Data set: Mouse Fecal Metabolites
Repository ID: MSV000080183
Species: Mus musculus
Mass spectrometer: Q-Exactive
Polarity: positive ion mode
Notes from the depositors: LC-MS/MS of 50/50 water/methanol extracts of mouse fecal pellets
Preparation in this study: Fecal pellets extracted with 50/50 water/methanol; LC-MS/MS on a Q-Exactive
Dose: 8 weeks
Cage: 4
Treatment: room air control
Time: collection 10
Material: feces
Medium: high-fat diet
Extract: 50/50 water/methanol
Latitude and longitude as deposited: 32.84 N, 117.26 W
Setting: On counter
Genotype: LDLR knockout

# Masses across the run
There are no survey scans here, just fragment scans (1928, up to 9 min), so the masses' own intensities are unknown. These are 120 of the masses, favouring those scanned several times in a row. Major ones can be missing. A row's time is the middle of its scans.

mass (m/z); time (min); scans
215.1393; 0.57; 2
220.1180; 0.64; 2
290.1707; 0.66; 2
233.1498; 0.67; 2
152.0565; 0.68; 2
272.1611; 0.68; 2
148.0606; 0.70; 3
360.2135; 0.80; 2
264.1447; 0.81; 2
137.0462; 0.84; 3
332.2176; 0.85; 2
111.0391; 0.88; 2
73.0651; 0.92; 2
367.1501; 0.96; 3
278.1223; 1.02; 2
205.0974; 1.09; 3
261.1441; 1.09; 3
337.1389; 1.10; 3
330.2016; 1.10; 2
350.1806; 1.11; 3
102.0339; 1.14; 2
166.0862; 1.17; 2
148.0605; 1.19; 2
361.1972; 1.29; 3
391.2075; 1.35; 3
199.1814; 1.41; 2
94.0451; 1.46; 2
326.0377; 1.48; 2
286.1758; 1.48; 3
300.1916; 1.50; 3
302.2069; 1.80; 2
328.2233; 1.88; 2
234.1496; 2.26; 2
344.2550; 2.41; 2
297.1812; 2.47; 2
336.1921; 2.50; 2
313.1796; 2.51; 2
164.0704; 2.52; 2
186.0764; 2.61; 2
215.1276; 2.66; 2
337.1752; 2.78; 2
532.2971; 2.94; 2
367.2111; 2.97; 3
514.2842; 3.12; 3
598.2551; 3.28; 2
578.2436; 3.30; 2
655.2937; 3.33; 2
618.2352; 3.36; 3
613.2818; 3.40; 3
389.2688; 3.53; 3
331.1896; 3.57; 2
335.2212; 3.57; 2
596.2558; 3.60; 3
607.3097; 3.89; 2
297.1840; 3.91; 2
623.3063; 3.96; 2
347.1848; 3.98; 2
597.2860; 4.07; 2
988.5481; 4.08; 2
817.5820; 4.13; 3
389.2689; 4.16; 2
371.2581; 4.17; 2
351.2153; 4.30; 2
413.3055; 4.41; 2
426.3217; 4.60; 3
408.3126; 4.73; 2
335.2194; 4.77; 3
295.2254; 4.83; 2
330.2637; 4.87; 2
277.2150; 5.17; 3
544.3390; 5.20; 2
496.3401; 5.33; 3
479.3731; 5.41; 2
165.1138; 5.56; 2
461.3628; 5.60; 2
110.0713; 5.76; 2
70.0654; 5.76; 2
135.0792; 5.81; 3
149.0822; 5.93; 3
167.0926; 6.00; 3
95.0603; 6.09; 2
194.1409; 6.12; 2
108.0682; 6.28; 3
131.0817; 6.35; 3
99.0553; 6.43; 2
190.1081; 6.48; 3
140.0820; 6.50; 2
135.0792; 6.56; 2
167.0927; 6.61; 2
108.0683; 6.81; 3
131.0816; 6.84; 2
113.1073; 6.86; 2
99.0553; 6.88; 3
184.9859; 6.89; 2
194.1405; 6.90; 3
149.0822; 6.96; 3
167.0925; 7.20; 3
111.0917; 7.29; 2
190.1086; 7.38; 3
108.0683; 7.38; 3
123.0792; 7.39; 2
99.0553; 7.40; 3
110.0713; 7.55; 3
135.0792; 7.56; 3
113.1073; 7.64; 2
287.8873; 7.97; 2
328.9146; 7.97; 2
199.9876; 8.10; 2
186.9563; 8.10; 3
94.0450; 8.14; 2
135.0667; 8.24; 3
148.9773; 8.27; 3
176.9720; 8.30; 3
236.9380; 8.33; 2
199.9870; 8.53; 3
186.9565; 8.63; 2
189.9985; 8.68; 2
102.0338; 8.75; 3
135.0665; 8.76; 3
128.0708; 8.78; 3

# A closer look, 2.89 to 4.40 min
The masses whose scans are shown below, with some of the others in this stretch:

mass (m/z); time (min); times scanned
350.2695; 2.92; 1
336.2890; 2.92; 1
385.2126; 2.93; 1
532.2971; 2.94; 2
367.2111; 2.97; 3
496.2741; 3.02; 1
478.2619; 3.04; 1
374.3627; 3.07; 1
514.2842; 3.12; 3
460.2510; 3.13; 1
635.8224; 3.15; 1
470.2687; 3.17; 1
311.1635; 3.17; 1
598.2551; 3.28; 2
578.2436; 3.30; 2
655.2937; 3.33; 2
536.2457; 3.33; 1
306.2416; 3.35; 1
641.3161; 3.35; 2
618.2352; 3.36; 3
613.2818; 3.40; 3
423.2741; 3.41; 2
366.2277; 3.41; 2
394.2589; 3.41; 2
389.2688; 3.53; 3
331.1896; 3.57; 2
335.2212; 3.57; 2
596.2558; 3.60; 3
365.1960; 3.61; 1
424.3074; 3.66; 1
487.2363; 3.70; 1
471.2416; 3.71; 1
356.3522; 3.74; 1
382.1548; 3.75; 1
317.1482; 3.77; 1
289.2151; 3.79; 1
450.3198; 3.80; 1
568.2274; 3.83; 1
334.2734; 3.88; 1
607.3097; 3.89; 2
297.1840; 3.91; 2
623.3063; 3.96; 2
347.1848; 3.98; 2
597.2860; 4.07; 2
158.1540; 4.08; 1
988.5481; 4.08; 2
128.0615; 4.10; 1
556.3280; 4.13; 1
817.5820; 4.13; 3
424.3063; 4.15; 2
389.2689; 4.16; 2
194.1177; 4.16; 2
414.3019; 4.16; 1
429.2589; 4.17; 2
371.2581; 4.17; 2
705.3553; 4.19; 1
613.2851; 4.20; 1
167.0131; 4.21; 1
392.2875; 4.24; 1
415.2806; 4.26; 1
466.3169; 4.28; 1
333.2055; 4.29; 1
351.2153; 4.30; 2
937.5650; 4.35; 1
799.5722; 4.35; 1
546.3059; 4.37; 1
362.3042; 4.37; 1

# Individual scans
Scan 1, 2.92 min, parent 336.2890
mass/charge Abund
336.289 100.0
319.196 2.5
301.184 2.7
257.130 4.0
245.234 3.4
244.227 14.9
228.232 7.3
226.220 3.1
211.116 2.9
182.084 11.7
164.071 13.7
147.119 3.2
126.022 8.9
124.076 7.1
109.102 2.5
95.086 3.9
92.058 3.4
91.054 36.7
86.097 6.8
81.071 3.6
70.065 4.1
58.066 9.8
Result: Ion formula C21H38NO2+; adduct and structure open. (p = 0.92).
Peaks:
336.289: precursor
244.227: C14H30NO2+ (C7H8 lost)
228.232: C14H30NO+ (C7H8O lost)
124.076: C7H10NO+
109.102: C8H13+
95.086: C7H11+
91.054: C7H7+
86.097: C5H12N+
81.071: C6H9+
70.065: C4H8N+
58.066: C3H8N+

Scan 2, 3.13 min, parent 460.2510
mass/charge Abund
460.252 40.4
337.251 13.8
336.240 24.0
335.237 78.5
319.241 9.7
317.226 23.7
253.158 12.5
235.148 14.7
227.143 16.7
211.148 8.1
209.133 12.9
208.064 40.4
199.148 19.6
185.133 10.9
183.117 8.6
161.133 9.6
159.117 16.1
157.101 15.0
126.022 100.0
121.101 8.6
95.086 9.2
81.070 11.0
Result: Best ion formula, uncertain: C26H38NO4S+. (p = 0.53).
Peaks:
460.252: precursor
337.251: C24H33O+ (C2H5NO3S lost)
335.237: C24H31O+ (C2H7NO3S lost)
319.241: C24H31+ (C2H7NO4S lost)
317.226: C24H29+
253.158: C18H21O+
235.148: C18H19+
227.143: C16H19O+
211.148: C16H19+
209.133: C16H17+
208.064: C7H14NO4S+
199.148: C15H19+
185.133: C14H17+
183.117: C14H15+
161.133: C12H17+
159.117: C12H15+
157.101: C12H13+
126.022: C2H8NO3S+
121.101: C9H13+
95.086: C7H11+
81.070: C6H9+

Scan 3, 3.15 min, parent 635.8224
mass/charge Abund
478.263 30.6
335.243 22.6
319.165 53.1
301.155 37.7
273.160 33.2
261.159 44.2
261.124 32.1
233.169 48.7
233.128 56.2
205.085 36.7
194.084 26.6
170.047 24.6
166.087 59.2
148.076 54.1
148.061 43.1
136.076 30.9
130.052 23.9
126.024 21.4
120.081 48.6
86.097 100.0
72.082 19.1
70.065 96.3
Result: Small ions: 120.081 C8H10N+, 86.097 C5H12N+, 72.082 C4H10N+, 70.065 C4H8N+. Commonly read as 120.081 (phenylalanine immonium), 86.097 (leucine or isoleucine immonium), 70.065 (proline immonium), though other structures fit. No confident formula. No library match.

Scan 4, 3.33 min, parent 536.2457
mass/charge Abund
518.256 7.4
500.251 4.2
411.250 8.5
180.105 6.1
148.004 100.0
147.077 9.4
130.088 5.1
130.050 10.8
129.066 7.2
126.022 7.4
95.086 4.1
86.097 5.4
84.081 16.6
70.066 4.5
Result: Small ions: 130.050 C5H8NO3+, 86.097 C5H12N+, 84.081 C5H10N+. Commonly read as 84.081 (lysine or pipecolate immonium), though other structures fit. No confident formula. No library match.

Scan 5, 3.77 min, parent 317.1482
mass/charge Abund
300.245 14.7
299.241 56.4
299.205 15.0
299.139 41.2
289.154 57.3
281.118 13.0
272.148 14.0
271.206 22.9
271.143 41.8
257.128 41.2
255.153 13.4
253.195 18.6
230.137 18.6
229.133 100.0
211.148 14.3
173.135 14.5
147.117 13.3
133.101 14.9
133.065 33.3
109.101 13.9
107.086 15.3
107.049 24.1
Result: Ion C17H21N2O4+, likely [M+H]+ of C17H20N2O4; structure open. (p = 0.74).
Peaks:
299.139: C17H19N2O3+ (H2O lost)
289.154: C16H21N2O3+ (CO lost)
271.143: C16H19N2O2+ (CH2O2 lost)
257.128: C15H17N2O2+ (C2H4O2 lost)
229.133: C14H17N2O+ (C3H4O3 lost)
211.148: C16H19+ (CH2N2O4 lost)
147.117: C11H15+ (C6H6N2O4 lost)
133.101: C10H13+ (C7H8N2O4 lost)
133.065: C9H9O+ (C8H12N2O3 lost)
109.101: C8H13+
107.086: C8H11+
107.049: C7H7O+

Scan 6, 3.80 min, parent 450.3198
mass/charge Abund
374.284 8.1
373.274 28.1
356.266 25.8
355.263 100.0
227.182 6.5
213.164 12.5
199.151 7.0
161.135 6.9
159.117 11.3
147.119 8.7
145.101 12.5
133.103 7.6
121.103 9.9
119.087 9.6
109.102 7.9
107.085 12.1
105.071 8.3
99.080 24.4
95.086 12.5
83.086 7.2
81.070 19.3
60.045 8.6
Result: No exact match. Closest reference: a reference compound, CC(CCC(=O)O)C1CCC2C3C(O)CC4CC(NCC(=O)O)CCC4(C)C3CC(O)C12C ([M+H]+ 466.3163), shifted by -15.9949 (-O). So [M+H]+ of C26H43NO5. The formula is firmer than the structure.
Peaks:
373.274: C24H37O3+ (C2H7NO2 lost)
355.263: C24H35O2+
213.164: C16H21+
159.117: C12H15+
145.101: C11H13+
109.102: C8H13+
107.085: C8H11+
105.071: C8H9+
95.086: C7H11+
81.070: C6H9+
60.045: C2H6NO+

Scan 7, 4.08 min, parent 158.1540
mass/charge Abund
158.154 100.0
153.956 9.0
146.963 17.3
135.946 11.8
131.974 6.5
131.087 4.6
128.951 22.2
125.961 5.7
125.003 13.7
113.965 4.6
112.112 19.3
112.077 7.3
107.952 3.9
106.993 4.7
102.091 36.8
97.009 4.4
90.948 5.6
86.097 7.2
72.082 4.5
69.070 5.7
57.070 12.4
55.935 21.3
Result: Ion C9H20NO+, likely [M+H]+ of C9H19NO; structure open.

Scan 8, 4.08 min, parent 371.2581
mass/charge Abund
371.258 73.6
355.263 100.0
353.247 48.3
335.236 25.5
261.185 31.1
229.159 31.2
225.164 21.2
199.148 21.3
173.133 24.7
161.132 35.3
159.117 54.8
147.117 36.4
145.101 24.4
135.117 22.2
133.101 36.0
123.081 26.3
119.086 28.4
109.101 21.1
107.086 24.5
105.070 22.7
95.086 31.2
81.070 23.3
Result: Ion formula C24H35O3+; adduct and structure open. (p = 1.00). Class: Steroids and steroid derivatives.
Peaks:
371.258: precursor
353.247: C24H33O2+ (H2O lost)
335.236: C24H31O+ (2 H2O lost)
261.185: C17H25O2+ (C7H10O lost)
229.159: C16H21O+ (C8H14O2 lost)
225.164: C17H21+ (C7H14O3 lost)
199.148: C15H19+ (C9H16O3 lost)
173.133: C13H17+ (C11H18O3 lost)
161.132: C12H17+
159.117: C12H15+
147.117: C11H15+
145.101: C11H13+
135.117: C10H15+
133.101: C10H13+
123.081: C8H11O+
119.086: C9H11+
109.101: C8H13+
107.086: C8H11+
105.070: C8H9+
95.086: C7H11+
81.070: C6H9+

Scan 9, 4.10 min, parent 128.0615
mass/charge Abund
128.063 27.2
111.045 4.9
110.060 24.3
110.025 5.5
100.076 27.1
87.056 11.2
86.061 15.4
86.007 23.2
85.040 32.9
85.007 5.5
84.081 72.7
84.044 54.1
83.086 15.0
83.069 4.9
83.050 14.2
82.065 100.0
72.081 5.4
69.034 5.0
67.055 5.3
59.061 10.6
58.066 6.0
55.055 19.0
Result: Small ions: 67.055 C5H7+. No confident formula. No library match.

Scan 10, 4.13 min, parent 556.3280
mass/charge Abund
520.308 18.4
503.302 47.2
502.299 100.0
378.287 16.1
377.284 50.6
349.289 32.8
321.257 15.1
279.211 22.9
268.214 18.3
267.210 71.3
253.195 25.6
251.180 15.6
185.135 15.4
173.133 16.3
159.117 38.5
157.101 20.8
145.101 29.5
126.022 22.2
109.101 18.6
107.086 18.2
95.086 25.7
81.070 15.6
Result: Ion C29H50NO7S+, likely [M+H]+ of C29H49NO7S; structure open. (p = 0.86). Class: Steroids and steroid derivatives.
Peaks:
520.308: C29H46NO5S+ (2 H2O lost)
502.299: C29H44NO4S+ (3 H2O lost)
377.284: C27H37O+
349.289: C26H37+
279.211: C21H27+
267.210: C20H27+
253.195: C19H25+
251.180: C19H23+
185.135: C11H21S+
173.133: C13H17+
159.117: C12H15+
157.101: C12H13+
145.101: C11H13+
126.022: C2H8NO3S+
109.101: C8H13+
107.086: C8H11+
95.086: C7H11+
81.070: C6H9+

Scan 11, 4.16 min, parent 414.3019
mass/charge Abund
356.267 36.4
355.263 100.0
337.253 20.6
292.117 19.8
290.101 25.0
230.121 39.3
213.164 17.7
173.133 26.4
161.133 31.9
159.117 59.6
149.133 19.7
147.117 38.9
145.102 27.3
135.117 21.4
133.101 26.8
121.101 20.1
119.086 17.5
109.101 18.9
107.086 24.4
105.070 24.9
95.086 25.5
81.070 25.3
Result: Tentatively Glycoursodeoxycholic acid, CC(CCC(=O)NCC(=O)O)C1CCC2C3C(O)CC4CC(O)CCC4(C)C3CCC12C or a related isomer (C26H43NO5, [M+H-2H2O]+). (p = 0.68). Class: Steroids and steroid derivatives.
Peaks:
355.263: C24H35O2+ (C2H5NO lost)
337.253: C24H33O+ (C2H7NO2 lost)
213.164: C16H21+
173.133: C13H17+
161.133: C12H17+
159.117: C12H15+
149.133: C11H17+
147.117: C11H15+
145.102: C11H13+
135.117: C10H15+
133.101: C10H13+
121.101: C9H13+
119.086: C9H11+
109.101: C8H13+
107.086: C8H11+
105.070: C8H9+
95.086: C7H11+
81.070: C6H9+
Chance of each structure:
Glycoursodeoxycholic acid, CC(CCC(=O)NCC(=O)O)C1CCC2C3C(O)CC4CC(O)CCC4(C)C3CCC12C as [M+H-2H2O]+: 0.20
Glycohyodeoxycholic acid, CC(CCC(=O)NCC(=O)O)C1CCC2C3CC(O)C4CC(O)CCC4(C)C3CCC12C as [M+H-2H2O]+: 0.08
CC(CCC(=O)O)C1CCC2C3C(O)CC4CC(OC(=O)CN)CCC4(C)C3CCC12C as [M+H-2H2O]+: 0.07
CC(CCC(=O)NCC(=O)O)C1CCC2C3CC=C4CC(O)CCC4(C)C3CCC12C as [M+H-H2O]+: 0.04
not listed: 0.61

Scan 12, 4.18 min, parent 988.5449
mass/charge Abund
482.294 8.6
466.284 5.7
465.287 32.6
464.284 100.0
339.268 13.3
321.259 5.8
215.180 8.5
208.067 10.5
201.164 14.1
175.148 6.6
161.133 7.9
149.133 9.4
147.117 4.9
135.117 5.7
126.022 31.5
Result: Small ions: 161.133 C12H17+, 149.133 C11H17+, 135.117 C10H15+. No confident formula. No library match.

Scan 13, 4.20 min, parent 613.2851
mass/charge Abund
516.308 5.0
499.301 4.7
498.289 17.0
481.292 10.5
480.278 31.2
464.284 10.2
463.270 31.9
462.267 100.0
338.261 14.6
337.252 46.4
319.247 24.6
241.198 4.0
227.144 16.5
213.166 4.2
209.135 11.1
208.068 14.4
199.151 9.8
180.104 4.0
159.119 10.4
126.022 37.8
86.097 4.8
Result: Tentatively 3-Sulfocholyltaurine, CC(CCC(=O)NCCS(=O)(=O)O)C1CCC2C3C(O)CC4CC(OS(=O)(=O)O)CCC4(C)C3CC(O)C12C or a related isomer (C26H45NO10S2, [M+NH4]+). (p = 0.52). Class: Steroids and steroid derivatives.
Peaks:
498.289: C23H48NO6S2+ (C3HNO4 lost)
241.198: C15H29S+
227.144: C16H19O+
213.166: C13H25S+
209.135: C13H21S+
199.151: C12H23S+
180.104: C7H18NO2S+
159.119: C9H19S+
126.022: C2H8NO3S+
86.097: C5H12N+
Chance of each structure for C26H45NO10S2 [M+NH4]+:
3-Sulfocholyltaurine, CC(CCC(=O)NCCS(=O)(=O)O)C1CCC2C3C(O)CC4CC(OS(=O)(=O)O)CCC4(C)C3CC(O)C12C: 0.28
CC(CCC(=O)NCCS(=O)(=O)O)C1CCC2C3C(OS(=O)(=O)O)CC4CC(O)CCC4(C)C3CC(O)C12C: 0.14
CC(CCC(=O)NCCS(=O)(=O)O)C1CCC2C3C(O)CC4CC(O)CCC4(C)C3CC(OS(=O)(=O)O)C12C (in silico): 0.03
not listed: 0.55

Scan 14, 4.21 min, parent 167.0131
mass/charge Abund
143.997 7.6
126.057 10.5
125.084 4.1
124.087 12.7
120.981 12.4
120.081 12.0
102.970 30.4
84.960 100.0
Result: Probably not a sample metabolite as such: calcium adduct ion, CaC5H7N2O2+. (p = 0.89)

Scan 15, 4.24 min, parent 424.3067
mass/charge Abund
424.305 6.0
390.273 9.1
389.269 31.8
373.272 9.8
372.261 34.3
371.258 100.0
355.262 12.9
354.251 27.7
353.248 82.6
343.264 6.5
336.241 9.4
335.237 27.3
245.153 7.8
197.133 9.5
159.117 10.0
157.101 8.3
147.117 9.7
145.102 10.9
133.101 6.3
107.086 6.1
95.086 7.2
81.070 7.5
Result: Likely 3-alpha-7-beta-12-keto, CC(CCC(=O)O)C1CCC2C3C(O)CC4CC(O)CCC4(C)C3CC(=O)C12C or a close isomer (C24H38O5, [M+NH4]+). (p = 0.83). Class: Steroids and steroid derivatives.
Peaks:
424.305: precursor
389.269: C24H37O4+ (H2O + NH3 lost)
371.258: C24H35O3+ (2 H2O + NH3 lost)
353.248: C24H33O2+
343.264: C23H35O2+
335.237: C24H31O+
197.133: C15H17+
159.117: C12H15+
157.101: C12H13+
147.117: C11H15+
145.102: C11H13+
133.101: C10H13+
107.086: C8H11+
95.086: C7H11+
81.070: C6H9+
Chance of each structure for C24H38O5 [M+NH4]+:
3-alpha-7-beta-12-keto, CC(CCC(=O)O)C1CCC2C3C(O)CC4CC(O)CCC4(C)C3CC(=O)C12C: 0.45
CC(CCC(=O)O)C1CCC2C3C(=O)C(O)C4CC(O)CCC4(C)C3CCC12C: 0.05
3alpha,12beta-Dihydroxy-11-oxo-5beta-cholan-24-oic Acid, CC(CCC(=O)O)C1CCC2C3CCC4CC(O)CCC4(C)C3C(=O)C(O)C12C: 0.04
CC(CCC(=O)O)C1CCC2C3OC(=O)CC4CC(O)CCC4(C)C3CCC12C: 0.03
CC(CCC(=O)O)C1CC(=O)C2C3CCC4CC(O)CCC4(C)C3CC(O)C12C: 0.03
not listed: 0.40

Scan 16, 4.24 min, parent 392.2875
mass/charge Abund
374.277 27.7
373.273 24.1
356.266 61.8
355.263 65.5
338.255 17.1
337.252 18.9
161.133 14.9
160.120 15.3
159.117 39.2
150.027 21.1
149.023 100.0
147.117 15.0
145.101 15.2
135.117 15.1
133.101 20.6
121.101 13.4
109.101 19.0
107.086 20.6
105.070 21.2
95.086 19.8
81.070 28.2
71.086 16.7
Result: Ion C24H39O4+, likely [M+H]+ of C24H38O4; structure open. (p = 0.76) Class: Steroids and steroid derivatives. What was isolated is the M+1 isotope of that ion.

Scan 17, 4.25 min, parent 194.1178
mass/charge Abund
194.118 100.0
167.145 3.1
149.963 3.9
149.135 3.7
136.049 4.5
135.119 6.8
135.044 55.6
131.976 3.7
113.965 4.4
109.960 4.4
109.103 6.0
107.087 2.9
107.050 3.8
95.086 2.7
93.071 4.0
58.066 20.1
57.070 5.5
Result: Ion C11H16NO2+, likely [M+H]+ of C11H15NO2; structure open. A better scan would help confirm this. (p = 0.77).
Peaks:
194.118: precursor
135.044: C8H7O2+ (C3H9N lost)
107.087: C8H11+ (C3H5NO2 lost)
107.050: C7H7O+ (C4H9NO lost)
95.086: C7H11+ (C4H5NO2 lost)
93.071: C7H9+ (C4H7NO2 lost)
58.066: C3H8N+ (C8H8O2 lost)
57.070: C4H9+ (C7H7NO2 lost)

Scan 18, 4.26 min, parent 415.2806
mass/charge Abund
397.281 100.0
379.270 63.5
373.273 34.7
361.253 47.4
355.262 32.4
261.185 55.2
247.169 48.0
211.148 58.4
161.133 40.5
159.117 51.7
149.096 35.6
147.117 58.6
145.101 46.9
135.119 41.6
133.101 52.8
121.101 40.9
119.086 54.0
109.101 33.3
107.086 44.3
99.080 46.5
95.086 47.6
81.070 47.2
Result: Best ion formula, uncertain: C26H39O4+. A better scan would help confirm this. (p = 0.90).
Peaks:
373.273: C24H37O3+ (C2H2O lost)
361.253: C26H33O+ (3 H2O lost)
355.262: C24H35O2+ (C2H4O2 lost)
261.185: C17H25O2+ (C9H14O2 lost)
247.169: C16H23O2+ (C10H16O2 lost)
211.148: C16H19+
161.133: C12H17+
159.117: C12H15+
149.096: C10H13O+
147.117: C11H15+
145.101: C11H13+
133.101: C10H13+
121.101: C9H13+
119.086: C9H11+
109.101: C8H13+
107.086: C8H11+
99.080: C6H11O+
95.086: C7H11+
81.070: C6H9+
Chance of each structure for C26H38O4 [M+H]+:
CC=C1C(=O)C2C(CCC3(C)C(C(C)CCC(=O)O)CCC23)C2(C)CCC(=O)CC12: 0.15
not listed: 0.85

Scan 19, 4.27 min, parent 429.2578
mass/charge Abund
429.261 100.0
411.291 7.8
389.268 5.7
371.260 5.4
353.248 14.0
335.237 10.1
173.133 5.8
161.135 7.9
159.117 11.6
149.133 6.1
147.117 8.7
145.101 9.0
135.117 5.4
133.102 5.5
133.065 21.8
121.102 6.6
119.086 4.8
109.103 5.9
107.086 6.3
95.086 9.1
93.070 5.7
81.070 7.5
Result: Comes out with scan 15, and together they fit one molecule, C24H38O5, as [M+NH4]+ there and [M+Na]+ here. So this ion is probably C24H38NaO5+.
Peaks:
429.261: precursor
371.260: C24H35O3+
173.133: C13H17+
159.117: C12H15+
149.133: C11H17+
147.117: C11H15+
145.101: C11H13+
135.117: C10H15+
133.102: C10H13+
133.065: C9H9O+
121.102: C9H13+
119.086: C9H11+
107.086: C8H11+
95.086: C7H11+
93.070: C7H9+
81.070: C6H9+
Chance of each structure for C24H38O5 [M+Na]+:
3-Dehydrocholic acid, CC(CCC(=O)O)C1CCC2C3C(O)CC4CC(=O)CCC4(C)C3CC(O)C12C: 0.21
3alpha,6beta,7beta-Trihydroxy-5beta-chol-22-en-24-oic Acid, CC(C=CC(=O)O)C1CCC2C3C(O)C(O)C4CC(O)CCC4(C)C3CCC12C: 0.05
not listed: 0.74

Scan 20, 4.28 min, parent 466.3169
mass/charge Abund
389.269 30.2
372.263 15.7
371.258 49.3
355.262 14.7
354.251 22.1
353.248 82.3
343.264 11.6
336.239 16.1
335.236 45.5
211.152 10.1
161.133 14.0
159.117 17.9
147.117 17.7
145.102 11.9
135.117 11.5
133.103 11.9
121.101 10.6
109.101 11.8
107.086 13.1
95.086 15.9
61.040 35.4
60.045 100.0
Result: Best ion formula, uncertain: C26H44NO6+. (p = 0.86). Class: Steroids and steroid derivatives.
Peaks:
389.269: C24H37O4+ (C2H7NO2 lost)
371.258: C24H35O3+
355.262: C24H35O2+
353.248: C24H33O2+
343.264: C23H35O2+ (C3H9NO4 lost)
335.236: C24H31O+
161.133: C12H17+
159.117: C12H15+
147.117: C11H15+
145.102: C11H13+
135.117: C10H15+
121.101: C9H13+
109.101: C8H13+
107.086: C8H11+
95.086: C7H11+

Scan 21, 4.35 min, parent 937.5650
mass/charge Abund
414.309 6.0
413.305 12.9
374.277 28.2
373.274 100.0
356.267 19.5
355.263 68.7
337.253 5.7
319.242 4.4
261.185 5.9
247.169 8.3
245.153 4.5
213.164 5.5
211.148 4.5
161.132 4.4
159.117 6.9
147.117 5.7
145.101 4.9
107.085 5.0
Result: Small ions: 159.117 C12H15+, 147.117 C11H15+, 107.085 C8H11+. No confident formula. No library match.

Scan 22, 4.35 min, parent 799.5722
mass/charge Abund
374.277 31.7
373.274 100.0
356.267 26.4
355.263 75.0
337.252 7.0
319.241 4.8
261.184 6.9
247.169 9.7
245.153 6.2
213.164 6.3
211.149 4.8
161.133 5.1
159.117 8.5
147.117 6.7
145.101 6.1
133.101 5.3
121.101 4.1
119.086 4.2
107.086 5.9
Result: Best ion formula, uncertain: C48H79O9+. This ion alone may not settle the call. (p = 0.87).
Peaks:
373.274: C24H37O3+
355.263: C24H35O2+
337.252: C24H33O+
319.241: C24H31+
261.184: C17H25O2+
247.169: C16H23O2+
245.153: C16H21O2+
213.164: C16H21+
211.149: C16H19+
161.133: C12H17+
159.117: C12H15+
147.117: C11H15+
145.101: C11H13+
133.101: C10H13+
121.101: C9H13+
119.086: C9H11+
107.086: C8H11+

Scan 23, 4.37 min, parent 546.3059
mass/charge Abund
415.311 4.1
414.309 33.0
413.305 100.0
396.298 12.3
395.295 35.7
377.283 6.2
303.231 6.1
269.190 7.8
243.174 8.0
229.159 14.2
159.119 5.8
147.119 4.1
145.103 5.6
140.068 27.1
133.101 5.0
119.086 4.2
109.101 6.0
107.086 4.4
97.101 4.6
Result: Best ion formula, uncertain: C27H48NO8S+. (p = 0.77).
Peaks:
413.305: C24H45O3S+ (C3H3NO5 lost)
303.231: C20H31O2+
269.190: C19H25O+
243.174: C17H23O+
229.159: C16H21O+
159.119: C9H19S+
133.101: C10H13+
119.086: C9H11+
109.101: C8H13+
107.086: C8H11+
97.101: C7H13+

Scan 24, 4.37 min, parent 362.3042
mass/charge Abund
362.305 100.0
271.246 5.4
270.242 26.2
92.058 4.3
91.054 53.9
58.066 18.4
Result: Likely C[N+](C)(CCCCCCCCCCCCCC(=O)O)Cc1ccccc1 or a close isomer (C23H40NO2, [M]+). (p = 0.77). Class: Benzene and substituted derivatives.
Peaks:
362.305: precursor
270.242: C16H32NO2+ (C7H8 lost)
91.054: C7H7+
58.066: C3H8N+

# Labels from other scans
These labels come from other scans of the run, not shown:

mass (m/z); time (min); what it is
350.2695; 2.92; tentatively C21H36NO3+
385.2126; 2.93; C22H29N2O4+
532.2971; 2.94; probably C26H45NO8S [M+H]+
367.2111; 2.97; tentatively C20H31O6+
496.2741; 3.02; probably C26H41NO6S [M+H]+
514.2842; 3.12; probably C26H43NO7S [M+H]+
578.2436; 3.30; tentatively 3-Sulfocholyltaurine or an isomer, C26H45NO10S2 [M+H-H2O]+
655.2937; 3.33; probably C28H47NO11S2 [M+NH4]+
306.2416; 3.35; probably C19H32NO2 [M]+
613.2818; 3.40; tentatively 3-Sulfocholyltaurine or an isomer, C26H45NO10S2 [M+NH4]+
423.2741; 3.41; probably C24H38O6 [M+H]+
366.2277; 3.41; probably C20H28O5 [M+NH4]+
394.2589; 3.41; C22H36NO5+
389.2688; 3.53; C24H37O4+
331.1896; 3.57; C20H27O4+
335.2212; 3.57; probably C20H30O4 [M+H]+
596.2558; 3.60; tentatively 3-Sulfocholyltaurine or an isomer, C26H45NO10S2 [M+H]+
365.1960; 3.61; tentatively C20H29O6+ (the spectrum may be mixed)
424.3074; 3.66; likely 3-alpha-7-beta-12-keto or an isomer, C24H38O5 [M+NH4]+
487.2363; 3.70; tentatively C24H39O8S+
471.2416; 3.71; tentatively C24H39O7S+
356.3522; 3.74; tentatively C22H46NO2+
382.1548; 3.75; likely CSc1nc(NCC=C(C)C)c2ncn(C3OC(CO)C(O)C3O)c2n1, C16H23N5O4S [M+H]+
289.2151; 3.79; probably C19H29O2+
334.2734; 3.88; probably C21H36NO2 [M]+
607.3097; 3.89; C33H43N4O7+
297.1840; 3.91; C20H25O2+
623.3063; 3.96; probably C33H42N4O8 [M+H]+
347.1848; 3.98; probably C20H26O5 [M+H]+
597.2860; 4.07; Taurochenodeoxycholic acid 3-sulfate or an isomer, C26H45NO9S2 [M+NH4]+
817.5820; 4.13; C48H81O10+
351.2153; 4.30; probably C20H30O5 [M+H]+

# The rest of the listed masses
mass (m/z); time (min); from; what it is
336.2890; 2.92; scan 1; C21H38NO2+
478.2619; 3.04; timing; probably [M+H-H2O]+ of the molecule that gives 496.2741 (C26H41NO6S)
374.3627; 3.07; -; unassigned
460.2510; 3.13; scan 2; tentatively C26H38NO4S+
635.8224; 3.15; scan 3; unassigned
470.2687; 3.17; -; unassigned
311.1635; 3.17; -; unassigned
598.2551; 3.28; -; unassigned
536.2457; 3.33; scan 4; unassigned
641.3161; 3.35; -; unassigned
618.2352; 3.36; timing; probably [M+Na]+ of the molecule that gives 613.2818 (tentatively 3-Sulfocholyltaurine or an isomer)
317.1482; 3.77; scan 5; probably C17H20N2O4 [M+H]+
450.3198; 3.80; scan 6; probably C26H43NO5 [M+H]+
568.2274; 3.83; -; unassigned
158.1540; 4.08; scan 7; probably C9H19NO [M+H]+
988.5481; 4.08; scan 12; unassigned
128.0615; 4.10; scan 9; unassigned
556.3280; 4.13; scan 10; probably C29H49NO7S [M+H]+
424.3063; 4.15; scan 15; likely 3-alpha-7-beta-12-keto or an isomer, C24H38O5 [M+NH4]+
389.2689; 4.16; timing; probably [M+H-H2O]+ of the molecule that gives 424.3063 (likely 3-alpha-7-beta-12-keto or an isomer)
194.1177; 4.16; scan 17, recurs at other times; probably C11H15NO2 [M+H]+ (perhaps background, or a peak's tail)
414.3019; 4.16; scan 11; tentatively Glycoursodeoxycholic acid or an isomer, C26H43NO5 [M+H-2H2O]+
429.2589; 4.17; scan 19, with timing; probably [M+Na]+ of the molecule that gives 424.3063 (likely 3-alpha-7-beta-12-keto or an isomer)
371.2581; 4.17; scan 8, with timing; probably [M+H-2H2O]+ of the molecule that gives 424.3063 (likely 3-alpha-7-beta-12-keto or an isomer)
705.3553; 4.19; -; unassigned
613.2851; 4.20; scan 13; tentatively 3-Sulfocholyltaurine or an isomer, C26H45NO10S2 [M+NH4]+
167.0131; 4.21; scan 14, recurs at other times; probably a calcium adduct ion (perhaps background, or a peak's tail)
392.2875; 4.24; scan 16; perhaps an isotope peak of C24H39O4+
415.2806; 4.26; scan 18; tentatively C26H39O4+
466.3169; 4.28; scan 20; tentatively C26H44NO6+
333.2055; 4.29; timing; probably [M+H-H2O]+ of the molecule that gives 351.2153 (C20H30O5)
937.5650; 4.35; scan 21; unassigned
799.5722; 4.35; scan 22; tentatively C48H79O9+
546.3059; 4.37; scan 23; tentatively C27H48NO8S+
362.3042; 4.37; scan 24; likely C[N+](C)(CCCCCCCCCCCCCC(=O)O)Cc1ccccc1 or an isomer, C23H40NO2 [M]+

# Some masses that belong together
- At 3.02 min, 2 masses probably come from one molecule, C26H41NO6S: 496.2741 [M+H]+ and 478.2619 [M+H-H2O]+.
- At 3.40 min, 2 masses probably come from one molecule, tentatively 3-Sulfocholyltaurine or an isomer (C26H45NO10S2): 613.2818 [M+NH4]+ and 618.2352 [M+Na]+.
- At 4.15 min, 4 masses probably come from one molecule, likely 3-alpha-7-beta-12-keto or an isomer (C24H38O5): 424.3063 [M+NH4]+, 429.2589 [M+Na]+, 389.2689 [M+H-H2O]+ and 371.2581 [M+H-2H2O]+.
- At 4.30 min, 2 masses probably come from one molecule, C20H30O5: 351.2153 [M+H]+ and 333.2055 [M+H-H2O]+.